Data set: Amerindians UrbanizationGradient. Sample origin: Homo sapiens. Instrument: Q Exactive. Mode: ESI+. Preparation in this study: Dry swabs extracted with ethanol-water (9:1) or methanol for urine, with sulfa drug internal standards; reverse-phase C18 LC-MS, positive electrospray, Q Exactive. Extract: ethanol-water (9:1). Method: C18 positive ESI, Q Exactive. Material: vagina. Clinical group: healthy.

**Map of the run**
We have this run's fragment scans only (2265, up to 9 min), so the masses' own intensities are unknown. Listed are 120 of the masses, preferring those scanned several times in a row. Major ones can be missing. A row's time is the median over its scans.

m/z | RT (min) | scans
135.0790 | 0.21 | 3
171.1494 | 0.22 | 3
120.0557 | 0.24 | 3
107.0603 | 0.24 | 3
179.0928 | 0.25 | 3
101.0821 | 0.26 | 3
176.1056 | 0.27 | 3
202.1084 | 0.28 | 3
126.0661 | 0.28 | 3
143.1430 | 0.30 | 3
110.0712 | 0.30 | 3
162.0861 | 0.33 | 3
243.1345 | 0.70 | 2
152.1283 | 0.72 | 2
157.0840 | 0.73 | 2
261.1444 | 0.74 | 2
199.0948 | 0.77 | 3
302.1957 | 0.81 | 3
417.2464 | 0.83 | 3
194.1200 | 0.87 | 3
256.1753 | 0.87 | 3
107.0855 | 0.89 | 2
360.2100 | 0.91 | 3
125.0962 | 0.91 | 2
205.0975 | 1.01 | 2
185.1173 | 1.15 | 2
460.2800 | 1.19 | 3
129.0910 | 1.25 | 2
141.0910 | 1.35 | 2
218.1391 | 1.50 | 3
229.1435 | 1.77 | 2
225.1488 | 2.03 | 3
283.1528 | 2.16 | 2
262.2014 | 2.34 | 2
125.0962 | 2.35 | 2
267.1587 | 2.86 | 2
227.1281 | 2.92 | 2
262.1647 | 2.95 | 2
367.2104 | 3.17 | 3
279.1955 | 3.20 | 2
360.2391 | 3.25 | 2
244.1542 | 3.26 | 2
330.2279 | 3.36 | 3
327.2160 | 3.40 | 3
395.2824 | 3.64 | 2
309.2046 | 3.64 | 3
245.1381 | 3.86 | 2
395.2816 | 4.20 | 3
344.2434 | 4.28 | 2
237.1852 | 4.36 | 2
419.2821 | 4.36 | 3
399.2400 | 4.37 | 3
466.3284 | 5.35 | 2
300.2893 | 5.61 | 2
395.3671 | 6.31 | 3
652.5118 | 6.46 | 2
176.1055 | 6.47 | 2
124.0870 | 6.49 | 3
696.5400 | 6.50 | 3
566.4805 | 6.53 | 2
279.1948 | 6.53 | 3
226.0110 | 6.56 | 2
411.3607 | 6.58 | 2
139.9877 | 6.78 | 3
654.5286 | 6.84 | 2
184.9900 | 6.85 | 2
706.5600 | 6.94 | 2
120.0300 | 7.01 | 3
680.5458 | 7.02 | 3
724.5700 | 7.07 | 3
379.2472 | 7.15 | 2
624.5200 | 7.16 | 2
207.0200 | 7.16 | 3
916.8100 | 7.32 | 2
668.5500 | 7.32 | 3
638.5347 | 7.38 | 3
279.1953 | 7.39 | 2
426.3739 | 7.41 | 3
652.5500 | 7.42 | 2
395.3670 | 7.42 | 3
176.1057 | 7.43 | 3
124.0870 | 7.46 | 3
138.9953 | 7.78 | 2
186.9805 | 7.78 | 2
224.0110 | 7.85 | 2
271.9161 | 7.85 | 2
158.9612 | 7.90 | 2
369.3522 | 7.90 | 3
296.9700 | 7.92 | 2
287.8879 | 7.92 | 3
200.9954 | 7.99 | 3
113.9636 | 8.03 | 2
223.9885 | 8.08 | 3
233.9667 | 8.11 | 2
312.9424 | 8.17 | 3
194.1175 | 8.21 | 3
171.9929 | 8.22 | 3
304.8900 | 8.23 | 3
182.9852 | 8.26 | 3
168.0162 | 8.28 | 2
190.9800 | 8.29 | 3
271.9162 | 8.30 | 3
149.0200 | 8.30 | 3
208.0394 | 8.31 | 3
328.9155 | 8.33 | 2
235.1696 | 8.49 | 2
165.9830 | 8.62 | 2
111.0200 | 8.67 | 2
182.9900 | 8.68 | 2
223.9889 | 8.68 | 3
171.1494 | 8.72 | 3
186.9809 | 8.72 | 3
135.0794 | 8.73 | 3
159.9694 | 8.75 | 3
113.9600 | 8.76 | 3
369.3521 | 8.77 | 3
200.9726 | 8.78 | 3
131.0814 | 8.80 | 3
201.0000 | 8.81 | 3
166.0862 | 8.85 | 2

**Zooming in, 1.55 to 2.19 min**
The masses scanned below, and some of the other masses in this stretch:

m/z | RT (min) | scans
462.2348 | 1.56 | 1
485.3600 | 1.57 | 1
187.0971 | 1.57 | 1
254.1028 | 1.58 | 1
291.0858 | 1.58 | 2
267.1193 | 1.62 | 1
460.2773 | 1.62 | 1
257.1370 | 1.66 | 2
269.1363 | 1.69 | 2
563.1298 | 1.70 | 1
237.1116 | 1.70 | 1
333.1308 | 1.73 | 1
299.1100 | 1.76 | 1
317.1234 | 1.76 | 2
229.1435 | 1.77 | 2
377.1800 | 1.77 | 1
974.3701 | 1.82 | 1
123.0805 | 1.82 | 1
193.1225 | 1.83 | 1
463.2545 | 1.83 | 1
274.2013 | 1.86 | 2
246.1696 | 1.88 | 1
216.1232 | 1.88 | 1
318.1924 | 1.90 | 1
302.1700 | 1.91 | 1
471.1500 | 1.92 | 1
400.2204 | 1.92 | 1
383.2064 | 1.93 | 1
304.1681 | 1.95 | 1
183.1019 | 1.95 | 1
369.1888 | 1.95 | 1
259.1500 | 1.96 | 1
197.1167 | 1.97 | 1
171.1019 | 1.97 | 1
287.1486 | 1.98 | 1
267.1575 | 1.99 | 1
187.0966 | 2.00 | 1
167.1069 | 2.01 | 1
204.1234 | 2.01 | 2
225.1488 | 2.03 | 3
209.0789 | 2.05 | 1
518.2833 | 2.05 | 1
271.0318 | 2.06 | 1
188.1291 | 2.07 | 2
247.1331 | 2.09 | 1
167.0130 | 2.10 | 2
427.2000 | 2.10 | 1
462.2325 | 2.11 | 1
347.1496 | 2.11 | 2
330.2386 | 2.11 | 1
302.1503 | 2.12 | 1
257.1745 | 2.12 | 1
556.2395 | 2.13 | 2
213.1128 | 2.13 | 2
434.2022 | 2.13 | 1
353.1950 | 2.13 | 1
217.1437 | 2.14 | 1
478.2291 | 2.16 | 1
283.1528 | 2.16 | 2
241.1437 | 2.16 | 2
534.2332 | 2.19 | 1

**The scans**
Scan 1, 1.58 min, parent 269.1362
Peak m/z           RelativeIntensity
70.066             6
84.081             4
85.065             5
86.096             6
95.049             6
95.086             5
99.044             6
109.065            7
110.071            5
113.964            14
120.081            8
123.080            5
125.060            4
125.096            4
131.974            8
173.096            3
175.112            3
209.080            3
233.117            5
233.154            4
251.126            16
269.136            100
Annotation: Losses from the precursor: H2O to 251.126. Fragments with one fitting formula: 120.081 C8H10N+, 110.071 C5H8N3+, 95.086 C7H11+, 86.096 C5H12N+, 85.065 C5H9O+, 84.081 C5H10N+, 70.066 C4H8N+. Often a marker: 120.081 (phenylalanine immonium), 110.071 (histidine immonium), 86.096 (leucine or isoleucine immonium); isomers are possible.

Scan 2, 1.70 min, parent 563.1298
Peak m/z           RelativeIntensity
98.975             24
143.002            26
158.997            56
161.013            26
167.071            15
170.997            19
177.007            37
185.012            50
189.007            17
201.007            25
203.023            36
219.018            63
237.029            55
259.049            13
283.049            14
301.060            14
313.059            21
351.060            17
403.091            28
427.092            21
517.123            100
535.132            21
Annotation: Losses from the precursor: CH2O2 to 517.123. Tentative formulas, best first: C19H33O15P2+ 0.35.

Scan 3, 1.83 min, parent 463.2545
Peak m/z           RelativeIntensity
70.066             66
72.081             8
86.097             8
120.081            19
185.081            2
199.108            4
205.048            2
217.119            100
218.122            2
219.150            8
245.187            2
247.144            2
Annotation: Ion formula C23H35N4O6+; adduct and structure open.
Peak formulas, by exact mass: 70.066: C4H8N+; 72.081: C4H10N+; 86.097: C5H12N+; 120.081: C8H10N+; 199.108: C9H15N2O3+; 217.119: C9H17N2O4+; 219.150: C13H19N2O+

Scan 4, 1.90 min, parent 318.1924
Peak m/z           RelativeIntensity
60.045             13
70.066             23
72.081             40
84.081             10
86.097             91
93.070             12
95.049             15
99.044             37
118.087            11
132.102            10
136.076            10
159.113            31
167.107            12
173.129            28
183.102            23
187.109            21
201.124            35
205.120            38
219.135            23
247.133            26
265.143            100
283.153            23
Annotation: Ion formula probably C15H28NO6+. This scan alone may not settle the call.
Peak formulas, by exact mass: 93.070: C7H9+; 95.049: C6H7O+; 99.044: C5H7O2+; 167.107: C10H15O2+; 183.102: C10H15O3+; 247.133: C15H19O3+; 265.143: C15H21O4+; 283.153: C15H23O5+

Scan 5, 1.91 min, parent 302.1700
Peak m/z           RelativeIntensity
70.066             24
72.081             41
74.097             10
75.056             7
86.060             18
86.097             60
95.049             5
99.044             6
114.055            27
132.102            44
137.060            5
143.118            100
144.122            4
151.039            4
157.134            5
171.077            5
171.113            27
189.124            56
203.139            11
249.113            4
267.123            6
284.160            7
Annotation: C13H24N3O5+; most likely C13H23N3O5 as [M+H]+. No structure assigned.
Peak formulas, by exact mass: 70.066: C4H8N+; 72.081: C4H10N+; 74.097: C4H12N+; 75.056: C2H7N2O+; 86.060: C4H8NO+; 86.097: C5H12N+; 95.049: C6H7O+; 99.044: C5H7O2+; 114.055: C5H8NO2+; 132.102: C6H14NO2+; 137.060: C8H9O2+; 143.118: C7H15N2O+; 151.039: C8H7O3+; 157.134: C8H17N2O+; 171.077: C7H11N2O3+; 171.113: C8H15N2O2+; 189.124: C8H17N2O3+; 203.139: C9H19N2O3+; 284.160: C13H22N3O4+

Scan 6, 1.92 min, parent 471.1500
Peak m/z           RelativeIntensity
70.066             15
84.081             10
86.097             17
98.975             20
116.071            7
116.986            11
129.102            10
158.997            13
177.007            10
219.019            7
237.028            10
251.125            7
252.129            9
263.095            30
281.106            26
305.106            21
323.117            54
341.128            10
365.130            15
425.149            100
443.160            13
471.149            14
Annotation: Fragments with one fitting formula: 129.102 C6H13N2O+, 116.071 C5H10NO2+, 86.097 C5H12N+, 84.081 C5H10N+, 70.066 C4H8N+. Often a marker: 86.097 (leucine or isoleucine immonium), 70.066 (proline immonium); isomers are possible.

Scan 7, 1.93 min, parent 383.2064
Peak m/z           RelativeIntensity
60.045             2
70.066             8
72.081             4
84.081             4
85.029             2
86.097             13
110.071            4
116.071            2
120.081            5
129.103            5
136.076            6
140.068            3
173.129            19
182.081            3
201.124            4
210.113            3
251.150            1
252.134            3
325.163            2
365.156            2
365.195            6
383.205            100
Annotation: Losses from the precursor: H2O to 365.195. Fragments with one fitting formula: 173.129 C8H17N2O2+, 129.103 C6H13N2O+, 120.081 C8H10N+, 116.071 C5H10NO2+, 110.071 C5H8N3+, 86.097 C5H12N+, 85.029 C4H5O2+, 84.081 C5H10N+, 72.081 C4H10N+, 70.066 C4H8N+, 60.045 C2H6NO+. Often a marker: 120.081 (phenylalanine immonium), 110.071 (histidine immonium), 86.097 (leucine or isoleucine immonium); isomers are possible.

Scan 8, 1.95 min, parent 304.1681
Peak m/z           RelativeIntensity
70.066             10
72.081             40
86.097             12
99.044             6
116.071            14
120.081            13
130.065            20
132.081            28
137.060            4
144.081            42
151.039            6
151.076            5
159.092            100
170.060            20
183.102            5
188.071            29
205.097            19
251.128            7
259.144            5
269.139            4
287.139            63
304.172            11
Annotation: Likely Val-trp, CC(C)C(N)C(=O)NC(Cc1c[nH]c2ccccc12)C(=O)O or a close isomer (C16H21N3O3, [M+H]+).
Peak formulas, by exact mass: 70.066: C4H8N+; 72.081: C4H10N+; 86.097: C5H12N+; 99.044: C5H7O2+; 116.071: C5H10NO2+; 120.081: C8H10N+; 130.065: C9H8N+; 132.081: C9H10N+; 137.060: C8H9O2+; 144.081: C10H10N+; 151.039: C8H7O3+; 151.076: C9H11O2+; 159.092: C10H11N2+; 170.060: C11H8NO+; 183.102: C10H15O3+; 188.071: C11H10NO2+; 205.097: C11H13N2O2+; 259.144: C15H19N2O2+; 287.139: C16H19N2O3+
Structure candidates for C16H21N3O3 [M+H]+, most likely first: Val-trp, CC(C)C(N)C(=O)NC(Cc1c[nH]c2ccccc12)C(=O)O 9%; 2-(2-aminopentanoylamino)-3-(1H-indol-3-yl)propanoic acid, CCCC(N)C(=O)NC(Cc1c[nH]c2ccccc12)C(=O)O 6%; tryptophylvaline, CC(C)C(NC(=O)C(N)Cc1c[nH]c2ccccc12)C(=O)O 5%; not listed 80%

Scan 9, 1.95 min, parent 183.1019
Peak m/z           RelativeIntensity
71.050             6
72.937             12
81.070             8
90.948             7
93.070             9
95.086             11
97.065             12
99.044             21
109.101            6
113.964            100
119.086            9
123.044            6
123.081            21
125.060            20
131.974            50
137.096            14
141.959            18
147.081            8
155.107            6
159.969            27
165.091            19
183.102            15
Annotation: C10H15O3+; most likely C10H14O3 as [M+H]+. No structure assigned. Some main peaks are unassigned, so the spectrum may be mixed.

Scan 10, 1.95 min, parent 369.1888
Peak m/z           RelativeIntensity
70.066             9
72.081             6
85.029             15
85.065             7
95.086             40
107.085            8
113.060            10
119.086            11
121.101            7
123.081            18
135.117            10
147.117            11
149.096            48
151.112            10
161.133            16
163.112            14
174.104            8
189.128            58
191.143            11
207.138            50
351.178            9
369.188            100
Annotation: Losses from the precursor: H2O to 351.178. Fragments with one fitting formula: 163.112 C11H15O+, 161.133 C12H17+, 151.112 C10H15O+, 149.096 C10H13O+, 147.117 C11H15+, 135.117 C10H15+, 119.086 C9H11+, 107.085 C8H11+, 95.086 C7H11+, 85.065 C5H9O+, 85.029 C4H5O2+, 72.081 C4H10N+, 70.066 C4H8N+. Often a marker: 70.066 (proline immonium); isomers are possible. Tentative formulas, best first: C14H29N2O9+ 0.10.

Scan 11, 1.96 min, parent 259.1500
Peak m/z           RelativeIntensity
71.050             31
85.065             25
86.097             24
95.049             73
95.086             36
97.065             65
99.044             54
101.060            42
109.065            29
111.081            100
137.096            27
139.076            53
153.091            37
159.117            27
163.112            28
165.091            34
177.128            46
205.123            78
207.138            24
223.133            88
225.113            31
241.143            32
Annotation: Fragments with one fitting formula: 159.117 C12H15+, 95.086 C7H11+.

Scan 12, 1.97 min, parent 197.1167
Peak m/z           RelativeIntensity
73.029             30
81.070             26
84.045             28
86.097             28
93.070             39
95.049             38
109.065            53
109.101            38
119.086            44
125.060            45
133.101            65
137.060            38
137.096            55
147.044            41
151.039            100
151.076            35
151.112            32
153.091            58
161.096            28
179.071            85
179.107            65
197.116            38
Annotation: Losses from the precursor: H2O to 179.107, CH2O2 to 151.112, C2H6O to 151.076, C2H4O2 to 137.096. Fragments with one fitting formula: 137.096 C9H13O+, 125.060 C7H9O2+, 119.086 C9H11+, 109.101 C8H13+, 109.065 C7H9O+, 95.049 C6H7O+, 93.070 C7H9+, 86.097 C5H12N+, 81.070 C6H9+, 73.029 C3H5O2+. Often a marker: 86.097 (leucine or isoleucine immonium); isomers are possible.

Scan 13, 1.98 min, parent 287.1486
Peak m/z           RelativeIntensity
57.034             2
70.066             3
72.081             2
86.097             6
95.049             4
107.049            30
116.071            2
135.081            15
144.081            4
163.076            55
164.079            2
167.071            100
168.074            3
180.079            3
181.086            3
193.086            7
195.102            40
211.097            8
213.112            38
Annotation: [M+H]+ of C14H22O6; best candidate, uncertain: COc1cc(CCCO)cc(OC)c1OC(CO)CO. Likely class: Benzene and substituted derivatives.
Peak formulas, by exact mass: 107.049: C7H7O+; 135.081: C9H11O+; 167.071: C9H11O3+; 193.086: C11H13O3+; 195.102: C11H15O3+; 211.097: C11H15O4+; 213.112: C11H17O4+
Structure candidates for C14H22O6 [M+H]+, most likely first: COc1cc(CCCO)cc(OC)c1OC(CO)CO 67%; not listed 33%

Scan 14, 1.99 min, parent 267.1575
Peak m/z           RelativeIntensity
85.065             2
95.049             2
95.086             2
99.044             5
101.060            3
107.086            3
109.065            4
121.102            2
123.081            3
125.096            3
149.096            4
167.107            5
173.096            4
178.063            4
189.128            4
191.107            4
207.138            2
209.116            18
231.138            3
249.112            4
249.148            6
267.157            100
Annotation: Fragments with one fitting formula: 149.096 C10H13O+, 109.065 C7H9O+, 107.086 C8H11+, 101.060 C5H9O2+, 99.044 C5H7O2+, 95.086 C7H11+, 95.049 C6H7O+, 85.065 C5H9O+.

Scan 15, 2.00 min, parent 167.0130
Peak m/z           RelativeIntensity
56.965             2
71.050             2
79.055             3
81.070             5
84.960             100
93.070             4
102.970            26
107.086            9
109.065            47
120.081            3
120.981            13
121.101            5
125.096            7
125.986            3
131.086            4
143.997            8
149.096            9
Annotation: Reads as calcium adduct ion (CaC5H7N2O2+).

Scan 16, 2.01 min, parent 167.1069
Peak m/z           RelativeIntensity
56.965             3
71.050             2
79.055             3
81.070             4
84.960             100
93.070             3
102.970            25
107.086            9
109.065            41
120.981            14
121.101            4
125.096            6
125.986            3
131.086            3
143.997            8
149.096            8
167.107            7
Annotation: C10H15O2+; most likely C10H14O2 as [M+H]+. No structure assigned. Some main peaks are unassigned, so the spectrum may be mixed.

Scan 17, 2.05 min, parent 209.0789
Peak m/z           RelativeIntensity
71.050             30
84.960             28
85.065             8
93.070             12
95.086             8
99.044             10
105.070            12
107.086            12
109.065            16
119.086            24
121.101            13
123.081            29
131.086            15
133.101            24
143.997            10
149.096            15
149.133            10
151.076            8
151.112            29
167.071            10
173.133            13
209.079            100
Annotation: Ion formula probably C9H14NaO4+.
Peak formulas, by exact mass: 71.050: C4H7O+; 85.065: C5H9O+; 93.070: C7H9+; 95.086: C7H11+; 99.044: C5H7O2+; 105.070: C8H9+; 107.086: C8H11+; 109.065: C7H9O+; 151.076: C9H11O2+; 167.071: C9H11O3+; 209.079: C9H14NaO4+ precursor

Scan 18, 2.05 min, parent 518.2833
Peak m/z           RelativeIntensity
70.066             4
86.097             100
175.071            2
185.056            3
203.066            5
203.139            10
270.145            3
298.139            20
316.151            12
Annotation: C22H40N5O9+; most likely C22H39N5O9 as [M+H]+. No structure assigned. Likely class: Carboxylic acids and derivatives.
Peak formulas, by exact mass: 70.066: C4H8N+; 86.097: C5H12N+; 203.066: C7H11N2O5+; 203.139: C9H19N2O3+; 298.139: C13H20N3O5+; 316.151: C13H22N3O6+

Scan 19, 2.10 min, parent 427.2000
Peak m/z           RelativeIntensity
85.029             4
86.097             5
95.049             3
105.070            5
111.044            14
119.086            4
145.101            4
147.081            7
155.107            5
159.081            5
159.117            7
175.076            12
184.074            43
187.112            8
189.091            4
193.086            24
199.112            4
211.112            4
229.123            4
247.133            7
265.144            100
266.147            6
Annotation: Reads as calcium adduct ion (CaC18H33N3O6+).

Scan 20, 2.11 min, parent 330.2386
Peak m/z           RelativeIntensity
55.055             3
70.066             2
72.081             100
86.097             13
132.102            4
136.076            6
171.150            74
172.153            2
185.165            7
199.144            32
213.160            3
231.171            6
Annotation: C16H32N3O4+; most likely C16H31N3O4 as [M+H]+. No structure assigned.
Peak formulas, by exact mass: 72.081: C4H10N+; 86.097: C5H12N+; 136.076: C8H10NO+; 171.150: C9H19N2O+; 185.165: C10H21N2O+; 199.144: C10H19N2O2+; 231.171: C11H23N2O3+
Structure candidates for C16H31N3O4 [M+H]+, most likely first: Val-Val-Leu, CC(C)CC(NC(=O)C(NC(=O)C(N)C(C)C)C(C)C)C(=O)O 29%; Val-Val-Ile, CCC(C)C(NC(=O)C(NC(=O)C(N)C(C)C)C(C)C)C(=O)O 18%; not listed 53%

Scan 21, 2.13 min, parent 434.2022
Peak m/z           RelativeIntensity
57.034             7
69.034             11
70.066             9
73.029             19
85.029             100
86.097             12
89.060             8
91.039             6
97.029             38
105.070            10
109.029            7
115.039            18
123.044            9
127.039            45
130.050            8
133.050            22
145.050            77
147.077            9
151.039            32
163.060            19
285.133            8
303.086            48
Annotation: Ion formula C19H32NO10+; adduct and structure open. Likely class: Organooxygen compounds.
Peak formulas, by exact mass: 57.034: C3H5O+; 69.034: C4H5O+; 73.029: C3H5O2+; 85.029: C4H5O2+; 89.060: C4H9O2+; 91.039: C3H7O3+; 97.029: C5H5O2+; 105.070: C8H9+; 109.029: C6H5O2+; 115.039: C5H7O3+; 123.044: C7H7O2+; 127.039: C6H7O3+; 133.050: C5H9O4+; 145.050: C6H9O4+; 151.039: C8H7O3+; 163.060: C6H11O5+; 285.133: C14H21O6+; 303.086: C16H15O6+

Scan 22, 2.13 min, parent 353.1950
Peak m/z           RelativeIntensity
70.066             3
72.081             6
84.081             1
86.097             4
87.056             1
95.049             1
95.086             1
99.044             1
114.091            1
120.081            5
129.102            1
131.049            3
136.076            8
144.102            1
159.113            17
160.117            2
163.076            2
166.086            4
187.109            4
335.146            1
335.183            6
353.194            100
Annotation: Losses from the precursor: H2O to 335.183. Fragments with one fitting formula: 159.113 C7H15N2O2+, 144.102 C7H14NO2+, 136.076 C8H10NO+, 129.102 C6H13N2O+, 120.081 C8H10N+, 114.091 C6H12NO+, 95.086 C7H11+, 95.049 C6H7O+, 87.056 C3H7N2O+, 86.097 C5H12N+, 84.081 C5H10N+, 72.081 C4H10N+, 70.066 C4H8N+. Often a marker: 136.076 (tyrosine immonium), 120.081 (phenylalanine immonium), 86.097 (leucine or isoleucine immonium); isomers are possible.

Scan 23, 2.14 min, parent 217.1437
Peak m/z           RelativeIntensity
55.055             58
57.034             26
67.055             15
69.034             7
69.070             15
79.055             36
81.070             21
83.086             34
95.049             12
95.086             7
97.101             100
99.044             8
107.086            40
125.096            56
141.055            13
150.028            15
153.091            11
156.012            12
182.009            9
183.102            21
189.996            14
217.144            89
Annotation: Tentatively the lipid MG 8:0;O (C11H22O5, [M+H-H2O]+).
Peak formulas, by exact mass: 55.055: C4H7+; 57.034: C3H5O+; 67.055: C5H7+; 69.034: C4H5O+; 69.070: C5H9+; 79.055: C6H7+; 81.070: C6H9+; 83.086: C6H11+; 95.049: C6H7O+; 95.086: C7H11+; 97.101: C7H13+; 99.044: C5H7O2+; 107.086: C8H11+; 153.091: C9H13O2+; 183.102: C10H15O3+; 217.144: C11H21O4+ precursor

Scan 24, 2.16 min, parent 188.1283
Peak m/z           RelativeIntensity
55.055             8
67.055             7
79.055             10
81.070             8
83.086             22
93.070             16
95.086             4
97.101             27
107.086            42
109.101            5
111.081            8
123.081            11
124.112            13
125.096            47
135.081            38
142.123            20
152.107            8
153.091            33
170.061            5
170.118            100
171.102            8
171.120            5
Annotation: [M+H]+ of C9H17NO3; best candidate, uncertain: 9-amino-9-oxononanoic acid, NC(=O)CCCCCCCC(=O)O. Likely class: Fatty Acyls.
Peak formulas, by exact mass: 55.055: C4H7+; 67.055: C5H7+; 79.055: C6H7+; 81.070: C6H9+; 83.086: C6H11+; 93.070: C7H9+; 95.086: C7H11+; 97.101: C7H13+; 107.086: C8H11+; 109.101: C8H13+; 111.081: C7H11O+; 124.112: C8H14N+; 135.081: C9H11O+; 142.123: C8H16NO+; 152.107: C9H14NO+; 153.091: C9H13O2+; 170.118: C9H16NO2+; 171.102: C9H15O3+
Structure candidates for C9H17NO3 [M+H]+, most likely first: 9-amino-9-oxononanoic acid, NC(=O)CCCCCCCC(=O)O 52%; 8-amino-7-oxononanoic acid, CC(N)C(=O)CCCCCC(=O)O 7%; 8-amino-2-methyl-8-oxooctanoic acid, CC(CCCCCC(N)=O)C(=O)O 5%; not listed 36%

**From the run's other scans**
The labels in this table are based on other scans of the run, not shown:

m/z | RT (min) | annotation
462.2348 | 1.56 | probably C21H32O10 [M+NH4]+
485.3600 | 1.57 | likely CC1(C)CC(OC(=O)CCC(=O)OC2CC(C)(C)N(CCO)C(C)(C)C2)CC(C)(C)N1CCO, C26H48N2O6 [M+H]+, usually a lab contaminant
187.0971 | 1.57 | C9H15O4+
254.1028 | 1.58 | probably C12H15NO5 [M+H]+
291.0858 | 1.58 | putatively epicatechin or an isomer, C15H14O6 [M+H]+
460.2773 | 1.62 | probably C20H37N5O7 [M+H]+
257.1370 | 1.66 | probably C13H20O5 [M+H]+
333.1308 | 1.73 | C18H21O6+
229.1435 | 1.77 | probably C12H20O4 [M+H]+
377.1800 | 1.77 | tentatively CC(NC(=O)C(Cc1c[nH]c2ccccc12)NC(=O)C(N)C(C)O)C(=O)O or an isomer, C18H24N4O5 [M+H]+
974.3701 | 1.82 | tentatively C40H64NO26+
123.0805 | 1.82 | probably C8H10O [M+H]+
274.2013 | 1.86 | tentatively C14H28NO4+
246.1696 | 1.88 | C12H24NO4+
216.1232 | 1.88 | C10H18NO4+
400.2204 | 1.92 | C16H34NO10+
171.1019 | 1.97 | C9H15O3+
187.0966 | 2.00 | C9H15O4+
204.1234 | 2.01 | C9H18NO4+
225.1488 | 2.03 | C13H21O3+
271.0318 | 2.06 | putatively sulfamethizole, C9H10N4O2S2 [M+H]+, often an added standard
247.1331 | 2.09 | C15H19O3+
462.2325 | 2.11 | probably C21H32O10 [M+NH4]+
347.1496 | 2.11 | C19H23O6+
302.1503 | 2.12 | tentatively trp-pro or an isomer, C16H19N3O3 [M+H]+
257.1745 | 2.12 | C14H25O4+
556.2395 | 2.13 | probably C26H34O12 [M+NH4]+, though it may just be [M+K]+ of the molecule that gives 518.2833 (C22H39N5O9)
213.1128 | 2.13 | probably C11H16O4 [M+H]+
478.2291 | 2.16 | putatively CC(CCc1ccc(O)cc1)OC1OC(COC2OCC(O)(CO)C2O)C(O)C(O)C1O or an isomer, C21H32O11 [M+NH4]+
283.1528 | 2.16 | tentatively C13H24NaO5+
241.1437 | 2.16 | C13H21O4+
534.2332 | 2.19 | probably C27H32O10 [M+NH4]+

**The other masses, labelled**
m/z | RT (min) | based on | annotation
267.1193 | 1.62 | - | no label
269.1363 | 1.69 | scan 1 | no label
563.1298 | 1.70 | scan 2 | no label
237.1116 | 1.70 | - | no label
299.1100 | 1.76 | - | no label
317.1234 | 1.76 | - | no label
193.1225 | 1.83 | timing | probably [M+H-2H2O]+ of the molecule that gives 229.1435 (C12H20O4)
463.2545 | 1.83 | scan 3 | C23H35N4O6+
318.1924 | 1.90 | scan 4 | tentatively C15H28NO6+
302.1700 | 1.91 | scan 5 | probably C13H23N3O5 [M+H]+
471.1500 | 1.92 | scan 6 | no label
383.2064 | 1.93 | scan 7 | no label
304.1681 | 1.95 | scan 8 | likely Val-trp or an isomer, C16H21N3O3 [M+H]+
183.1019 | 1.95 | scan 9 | probably C10H14O3 [M+H]+ (the spectrum may be mixed)
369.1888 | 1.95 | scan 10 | no label
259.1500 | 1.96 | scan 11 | no label
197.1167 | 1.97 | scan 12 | no label
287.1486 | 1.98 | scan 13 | tentatively COc1cc(CCCO)cc(OC)c1OC(CO)CO, C14H22O6 [M+H]+
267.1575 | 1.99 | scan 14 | no label
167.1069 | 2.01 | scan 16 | probably C10H14O2 [M+H]+ (the spectrum may be mixed)
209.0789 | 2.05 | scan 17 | tentatively C9H14NaO4+
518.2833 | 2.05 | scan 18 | probably C22H39N5O9 [M+H]+
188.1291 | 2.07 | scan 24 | tentatively 9-amino-9-oxononanoic acid, C9H17NO3 [M+H]+
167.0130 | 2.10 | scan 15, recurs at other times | probably a calcium adduct ion (perhaps background, or a peak's tail)
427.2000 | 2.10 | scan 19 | probably a calcium adduct ion
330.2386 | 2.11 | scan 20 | probably C16H31N3O4 [M+H]+
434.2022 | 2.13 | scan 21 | C19H32NO10+
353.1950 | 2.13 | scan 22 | no label
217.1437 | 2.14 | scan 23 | tentatively MG 8:0;O, C11H22O5 [M+H-H2O]+

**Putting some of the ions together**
- At 1.77 min, 2 masses probably come from one molecule, C12H20O4: 229.1435 [M+H]+ and 193.1225 [M+H-2H2O]+.